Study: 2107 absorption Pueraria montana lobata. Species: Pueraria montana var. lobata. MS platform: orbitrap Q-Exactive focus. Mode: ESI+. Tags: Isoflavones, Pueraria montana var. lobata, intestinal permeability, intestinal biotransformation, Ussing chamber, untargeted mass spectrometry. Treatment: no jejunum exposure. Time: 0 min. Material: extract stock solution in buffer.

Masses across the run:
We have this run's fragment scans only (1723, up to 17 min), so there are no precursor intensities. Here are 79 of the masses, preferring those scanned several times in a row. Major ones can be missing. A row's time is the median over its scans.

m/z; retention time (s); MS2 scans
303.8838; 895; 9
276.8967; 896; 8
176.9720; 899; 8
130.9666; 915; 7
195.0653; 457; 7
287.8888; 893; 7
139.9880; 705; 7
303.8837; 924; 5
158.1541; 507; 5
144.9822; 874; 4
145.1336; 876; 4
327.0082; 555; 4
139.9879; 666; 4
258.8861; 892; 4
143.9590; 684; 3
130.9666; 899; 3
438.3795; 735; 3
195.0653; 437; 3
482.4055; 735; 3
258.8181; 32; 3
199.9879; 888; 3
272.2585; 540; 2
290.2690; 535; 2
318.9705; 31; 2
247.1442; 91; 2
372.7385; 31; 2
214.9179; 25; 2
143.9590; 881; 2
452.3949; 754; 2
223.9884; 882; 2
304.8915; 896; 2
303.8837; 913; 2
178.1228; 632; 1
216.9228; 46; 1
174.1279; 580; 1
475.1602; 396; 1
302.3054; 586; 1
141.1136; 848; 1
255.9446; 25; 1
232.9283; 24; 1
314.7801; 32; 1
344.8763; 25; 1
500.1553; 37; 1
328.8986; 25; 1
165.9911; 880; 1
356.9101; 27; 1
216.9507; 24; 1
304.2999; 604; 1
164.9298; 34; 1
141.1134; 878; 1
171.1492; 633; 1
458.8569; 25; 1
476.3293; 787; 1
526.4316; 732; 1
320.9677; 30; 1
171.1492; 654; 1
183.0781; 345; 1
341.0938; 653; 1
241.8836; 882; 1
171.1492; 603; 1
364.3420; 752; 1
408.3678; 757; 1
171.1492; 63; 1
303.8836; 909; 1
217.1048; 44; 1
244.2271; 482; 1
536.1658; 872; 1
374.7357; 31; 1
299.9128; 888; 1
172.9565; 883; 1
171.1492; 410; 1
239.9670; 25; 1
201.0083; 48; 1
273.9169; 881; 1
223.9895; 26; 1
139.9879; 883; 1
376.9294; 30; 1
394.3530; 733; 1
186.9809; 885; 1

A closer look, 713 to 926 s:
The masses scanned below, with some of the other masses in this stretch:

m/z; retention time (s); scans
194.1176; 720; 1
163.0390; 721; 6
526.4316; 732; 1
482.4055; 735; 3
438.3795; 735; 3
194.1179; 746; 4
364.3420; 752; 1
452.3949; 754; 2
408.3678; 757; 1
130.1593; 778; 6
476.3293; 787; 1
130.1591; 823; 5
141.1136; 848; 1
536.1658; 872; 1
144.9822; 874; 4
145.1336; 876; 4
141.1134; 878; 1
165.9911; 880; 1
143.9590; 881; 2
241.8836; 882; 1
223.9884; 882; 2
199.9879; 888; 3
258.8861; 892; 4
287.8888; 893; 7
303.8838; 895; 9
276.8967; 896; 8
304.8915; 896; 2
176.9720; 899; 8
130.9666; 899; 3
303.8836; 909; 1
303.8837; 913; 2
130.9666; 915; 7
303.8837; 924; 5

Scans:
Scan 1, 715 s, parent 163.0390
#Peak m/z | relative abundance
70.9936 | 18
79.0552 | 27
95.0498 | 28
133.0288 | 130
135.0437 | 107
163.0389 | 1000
Likely formula C9H6O3 ([M+H]+, ion C9H7O3+). (p = 0.93).
Peaks: m/z 163.0389 C9H7O3+ precursor | m/z 135.0437 C8H7O2+ (loss of CO) | m/z 133.0288 C8H5O2+ (loss of CH2O) | m/z 79.0552 C6H7+ (loss of C3O3)
Chance of each structure: 4-Methylphthalic anhydride, Cc1ccc2c(c1)C(=O)OC2=O as [M+H]+: 46% | 6-methyl-1-benzofuran-2,3-dione, Cc1ccc2c(c1)OC(=O)C2=O as [M+H]+: 9% | 3-hydroxy-4-methoxy-3H-2-benzofuran-1-one, COc1cccc2c1C(O)OC2=O as [M+H-H2O]+: 4% | not listed: 41%

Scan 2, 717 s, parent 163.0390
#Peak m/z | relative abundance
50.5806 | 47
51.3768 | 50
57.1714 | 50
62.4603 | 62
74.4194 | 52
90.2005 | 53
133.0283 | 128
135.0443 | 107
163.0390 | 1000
Ion formula C9H7O3+; adduct and structure open.

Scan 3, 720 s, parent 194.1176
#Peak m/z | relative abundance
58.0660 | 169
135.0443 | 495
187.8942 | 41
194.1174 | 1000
Likely formula C11H15NO2 ([M+H]+, ion C11H16NO2+). (p = 0.95).
Peaks: m/z 194.1174 C11H16NO2+ precursor | m/z 135.0443 C8H7O2+ (loss of C3H9N) | m/z 58.0660 C3H8N+
Chance of each structure for C11H15NO2 [M+H]+: 1,3-Benzodioxolylbutanamine, CCC(N)Cc1ccc2c(c1)OCO2: 15% | 3-[[ethyl(methyl)amino]methyl]benzoic acid, CCN(C)Cc1cccc(C(=O)O)c1: 4% | not listed: 81%

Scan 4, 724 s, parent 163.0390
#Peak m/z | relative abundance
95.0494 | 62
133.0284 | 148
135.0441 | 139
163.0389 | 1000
Likely formula C9H6O3 ([M+H]+, ion C9H7O3+). (p = 0.91).
Peaks: m/z 163.0389 C9H7O3+ precursor | m/z 135.0441 C8H7O2+ (loss of CO) | m/z 133.0284 C8H5O2+ (loss of CH2O)
Chance of each structure: 3-hydroxy-4-methoxy-3H-2-benzofuran-1-one, COc1cccc2c1C(O)OC2=O as [M+H-H2O]+: 15% | 1-benzofuran-3-yl formate, O=COc1coc2ccccc12 as [M+H]+: 7% | 6H-indene-1,3,5-trione, O=C1C=C2C(=O)CC(=O)C2=CC1 as [M+H]+: 5% | not listed: 73%

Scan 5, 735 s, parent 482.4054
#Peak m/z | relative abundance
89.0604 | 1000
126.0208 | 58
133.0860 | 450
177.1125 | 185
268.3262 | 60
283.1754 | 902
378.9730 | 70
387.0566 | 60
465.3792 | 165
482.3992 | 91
Likely formula C25H52O7 ([M+NH4]+, ion C25H56NO7+). (p = 0.92).
Peaks: m/z 465.3792 C25H53O7+ (loss of NH3) | m/z 283.1754 C12H27O7+
Chance of each structure for C25H52O7 [M+NH4]+: CCCCCCCCCCCCCOCCOCCOCCOCCOCCOCCO: 28% | CCCCCCCCCCCC(C)OCCOCCOCCOCCOCCOCCO (in silico): 6% | not listed: 66%

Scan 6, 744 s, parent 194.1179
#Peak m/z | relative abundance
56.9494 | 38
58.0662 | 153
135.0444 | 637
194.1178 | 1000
Ion formula C11H16NO2+; adduct and structure open. (p = 0.93).
Peaks: m/z 194.1178 C11H16NO2+ precursor | m/z 135.0444 C8H7O2+ (loss of C3H9N)

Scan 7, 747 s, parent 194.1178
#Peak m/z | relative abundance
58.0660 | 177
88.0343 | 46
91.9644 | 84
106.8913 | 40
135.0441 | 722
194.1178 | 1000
Likely formula C11H15NO2 ([M+H]+, ion C11H16NO2+). (p = 0.92).
Peaks: m/z 194.1178 C11H16NO2+ precursor | m/z 135.0441 C8H7O2+ (loss of C3H9N) | m/z 58.0660 C3H8N+
Chance of each structure for C11H15NO2 [M+H]+: 1,3-Benzodioxolylbutanamine, CCC(N)Cc1ccc2c(c1)OCO2: 15% | not listed: 85%

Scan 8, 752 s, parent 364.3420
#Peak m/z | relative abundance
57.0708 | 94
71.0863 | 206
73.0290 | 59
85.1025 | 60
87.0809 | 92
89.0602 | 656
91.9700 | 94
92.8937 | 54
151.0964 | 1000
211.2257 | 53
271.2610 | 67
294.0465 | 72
[M+NH4]+ of C20H42O4; a weak lead is 2-[2-(2-tetradecoxyethoxy)ethoxy]ethanol, CCCCCCCCCCCCCCOCCOCCOCCO or something close to it. (p = 0.69).
Peaks: m/z 151.0964 C6H15O4+ | m/z 87.0809 C5H11O+ | m/z 73.0290 C3H5O2+ | m/z 71.0863 C5H11+ | m/z 57.0708 C4H9+

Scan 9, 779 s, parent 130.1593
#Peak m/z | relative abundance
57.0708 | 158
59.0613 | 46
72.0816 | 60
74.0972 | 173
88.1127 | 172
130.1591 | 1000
Ion formula C8H20N+; adduct and structure open. (p = 0.98). Class: Organonitrogen compounds.
Peaks: m/z 130.1591 C8H20N+ precursor | m/z 88.1127 C5H14N+ (loss of C3H6) | m/z 74.0972 C4H12N+ (loss of C4H8) | m/z 72.0816 C4H10N+ (loss of C4H10) | m/z 57.0708 C4H9+ (loss of C4H11N)

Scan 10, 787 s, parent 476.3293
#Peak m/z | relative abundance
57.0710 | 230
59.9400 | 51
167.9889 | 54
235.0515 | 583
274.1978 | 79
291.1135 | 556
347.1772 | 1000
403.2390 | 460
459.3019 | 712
Tentatively bis(2,4-ditert-butylphenyl) hydrogen phosphite, CC(C)(C)c1ccc(OP(O)Oc2ccc(C(C)(C)C)cc2C(C)(C)C)c(C(C)(C)C)c1 (C28H43O3P, [M+NH4]+). (p = 0.56).
Peaks: m/z 459.3019 C28H44O3P+ (loss of NH3) | m/z 403.2390 C24H36O3P+ (loss of C4H11N) | m/z 347.1772 C20H28O3P+ | m/z 235.0515 C12H12O3P+
Chance of each structure for C28H43O3P [M+NH4]+: bis(2,4-ditert-butylphenyl) hydrogen phosphite, CC(C)(C)c1ccc(OP(O)Oc2ccc(C(C)(C)C)cc2C(C)(C)C)c(C(C)(C)C)c1: 56% | not listed: 44%

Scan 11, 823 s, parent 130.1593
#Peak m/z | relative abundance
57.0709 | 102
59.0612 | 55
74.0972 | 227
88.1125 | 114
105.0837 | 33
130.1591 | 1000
Ion formula C8H20N+; adduct and structure open. (p = 1.00). Class: Organonitrogen compounds.
Peaks: m/z 130.1591 C8H20N+ precursor | m/z 88.1125 C5H14N+ (loss of C3H6) | m/z 74.0972 C4H12N+ (loss of C4H8) | m/z 57.0709 C4H9+ (loss of C4H11N)

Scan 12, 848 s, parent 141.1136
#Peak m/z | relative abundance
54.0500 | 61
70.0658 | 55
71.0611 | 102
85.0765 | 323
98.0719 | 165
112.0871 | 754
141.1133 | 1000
Likely Methenamine, C1N2CN3CN1CN(C2)C3 (C6H12N4, [M+H]+). (p = 0.89).
Peaks: m/z 141.1133 C6H13N4+ precursor | m/z 112.0871 C5H10N3+ (loss of CH3N) | m/z 98.0719 C4H8N3+ (loss of C2H5N) | m/z 85.0765 C4H9N2+ (loss of C2H4N2) | m/z 71.0611 C3H7N2+ (loss of C3H6N2) | m/z 70.0658 C4H8N+ (loss of C2H5N3)
Chance of each structure for C6H12N4 [M+H]+: Methenamine, C1N2CN3CN1CN(C2)C3: 89% | not listed: 11%

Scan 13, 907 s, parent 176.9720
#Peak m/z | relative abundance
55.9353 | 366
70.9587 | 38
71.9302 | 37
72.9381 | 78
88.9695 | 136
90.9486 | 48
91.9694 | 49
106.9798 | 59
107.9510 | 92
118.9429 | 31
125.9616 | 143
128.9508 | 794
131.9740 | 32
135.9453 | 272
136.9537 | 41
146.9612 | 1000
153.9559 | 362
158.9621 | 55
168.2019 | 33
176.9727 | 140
Reads as inorganic or metal-containing ion. (p = 0.80)

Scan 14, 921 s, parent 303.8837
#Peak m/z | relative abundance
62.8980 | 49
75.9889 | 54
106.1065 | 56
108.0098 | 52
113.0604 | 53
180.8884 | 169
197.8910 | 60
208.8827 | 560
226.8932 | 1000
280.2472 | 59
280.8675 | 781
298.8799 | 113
Reads as inorganic or metal-containing ion. (p = 0.80)

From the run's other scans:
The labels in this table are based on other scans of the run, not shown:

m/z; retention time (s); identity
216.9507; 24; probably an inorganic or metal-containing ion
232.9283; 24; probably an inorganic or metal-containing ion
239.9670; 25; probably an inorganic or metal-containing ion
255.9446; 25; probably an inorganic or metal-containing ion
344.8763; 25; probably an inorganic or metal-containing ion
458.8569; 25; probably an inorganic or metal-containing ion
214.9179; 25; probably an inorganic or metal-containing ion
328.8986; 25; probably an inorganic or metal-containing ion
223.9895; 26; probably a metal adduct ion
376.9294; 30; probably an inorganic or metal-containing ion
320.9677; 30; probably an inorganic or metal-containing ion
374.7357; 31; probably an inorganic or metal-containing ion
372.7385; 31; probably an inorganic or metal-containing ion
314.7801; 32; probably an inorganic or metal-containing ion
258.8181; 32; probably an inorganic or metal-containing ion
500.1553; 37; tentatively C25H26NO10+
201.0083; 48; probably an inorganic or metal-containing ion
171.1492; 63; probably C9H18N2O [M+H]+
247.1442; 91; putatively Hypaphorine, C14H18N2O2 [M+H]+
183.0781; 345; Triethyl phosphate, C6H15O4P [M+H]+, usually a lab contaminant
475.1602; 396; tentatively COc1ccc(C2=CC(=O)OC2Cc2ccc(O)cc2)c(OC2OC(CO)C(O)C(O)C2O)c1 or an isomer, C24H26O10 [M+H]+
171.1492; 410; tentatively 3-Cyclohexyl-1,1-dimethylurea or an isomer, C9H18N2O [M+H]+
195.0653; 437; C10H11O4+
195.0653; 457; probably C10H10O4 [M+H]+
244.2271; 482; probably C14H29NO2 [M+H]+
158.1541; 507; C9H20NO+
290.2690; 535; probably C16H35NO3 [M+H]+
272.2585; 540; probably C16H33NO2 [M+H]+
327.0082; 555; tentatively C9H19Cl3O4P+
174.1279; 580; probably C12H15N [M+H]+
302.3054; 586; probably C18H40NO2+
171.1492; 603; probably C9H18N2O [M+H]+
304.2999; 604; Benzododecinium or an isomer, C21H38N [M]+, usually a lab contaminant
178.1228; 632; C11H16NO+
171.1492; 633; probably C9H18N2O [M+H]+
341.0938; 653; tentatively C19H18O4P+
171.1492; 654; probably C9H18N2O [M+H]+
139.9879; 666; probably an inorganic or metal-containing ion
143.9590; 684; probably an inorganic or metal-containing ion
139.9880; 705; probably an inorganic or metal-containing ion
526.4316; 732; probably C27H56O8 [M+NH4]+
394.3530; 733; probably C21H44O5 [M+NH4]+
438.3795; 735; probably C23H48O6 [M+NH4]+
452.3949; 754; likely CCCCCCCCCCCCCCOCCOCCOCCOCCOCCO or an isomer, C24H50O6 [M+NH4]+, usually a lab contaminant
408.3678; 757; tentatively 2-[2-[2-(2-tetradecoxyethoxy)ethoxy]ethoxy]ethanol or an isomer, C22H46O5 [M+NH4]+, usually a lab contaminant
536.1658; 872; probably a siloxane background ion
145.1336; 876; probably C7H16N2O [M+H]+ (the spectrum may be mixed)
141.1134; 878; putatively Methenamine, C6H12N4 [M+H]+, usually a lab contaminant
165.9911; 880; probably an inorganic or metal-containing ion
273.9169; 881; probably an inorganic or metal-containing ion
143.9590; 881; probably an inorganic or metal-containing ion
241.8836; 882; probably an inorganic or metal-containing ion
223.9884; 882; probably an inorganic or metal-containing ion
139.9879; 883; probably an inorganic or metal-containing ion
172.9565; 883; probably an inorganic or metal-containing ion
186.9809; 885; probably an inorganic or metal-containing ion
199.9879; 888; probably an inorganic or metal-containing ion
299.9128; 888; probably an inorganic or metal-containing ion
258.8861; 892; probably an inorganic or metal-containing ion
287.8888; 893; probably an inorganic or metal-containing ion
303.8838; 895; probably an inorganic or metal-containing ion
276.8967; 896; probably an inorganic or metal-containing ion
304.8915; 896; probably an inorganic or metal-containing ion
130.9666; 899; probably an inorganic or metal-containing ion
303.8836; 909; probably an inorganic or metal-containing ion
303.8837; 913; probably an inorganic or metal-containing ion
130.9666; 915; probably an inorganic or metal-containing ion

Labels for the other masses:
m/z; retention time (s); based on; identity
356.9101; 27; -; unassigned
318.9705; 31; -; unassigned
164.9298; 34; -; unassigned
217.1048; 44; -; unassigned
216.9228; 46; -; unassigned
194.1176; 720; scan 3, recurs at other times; probably C11H15NO2 [M+H]+ (perhaps background, or a peak's tail)
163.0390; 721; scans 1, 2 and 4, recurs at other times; probably C9H6O3 [M+H]+ (perhaps background, or a peak's tail)
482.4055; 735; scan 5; probably C25H52O7 [M+NH4]+
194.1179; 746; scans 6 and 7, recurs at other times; probably C11H15NO2 [M+H]+ (perhaps background, or a peak's tail)
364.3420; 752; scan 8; tentatively 2-[2-(2-tetradecoxyethoxy)ethoxy]ethanol or an isomer, C20H42O4 [M+NH4]+, usually a lab contaminant
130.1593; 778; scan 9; C8H20N+
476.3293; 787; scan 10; tentatively bis(2,4-ditert-butylphenyl) hydrogen phosphite, C28H43O3P [M+NH4]+, usually a lab contaminant
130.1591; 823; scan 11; C8H20N+
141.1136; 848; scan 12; likely Methenamine, C6H12N4 [M+H]+, usually a lab contaminant
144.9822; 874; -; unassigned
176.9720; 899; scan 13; probably an inorganic or metal-containing ion
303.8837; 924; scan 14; probably an inorganic or metal-containing ion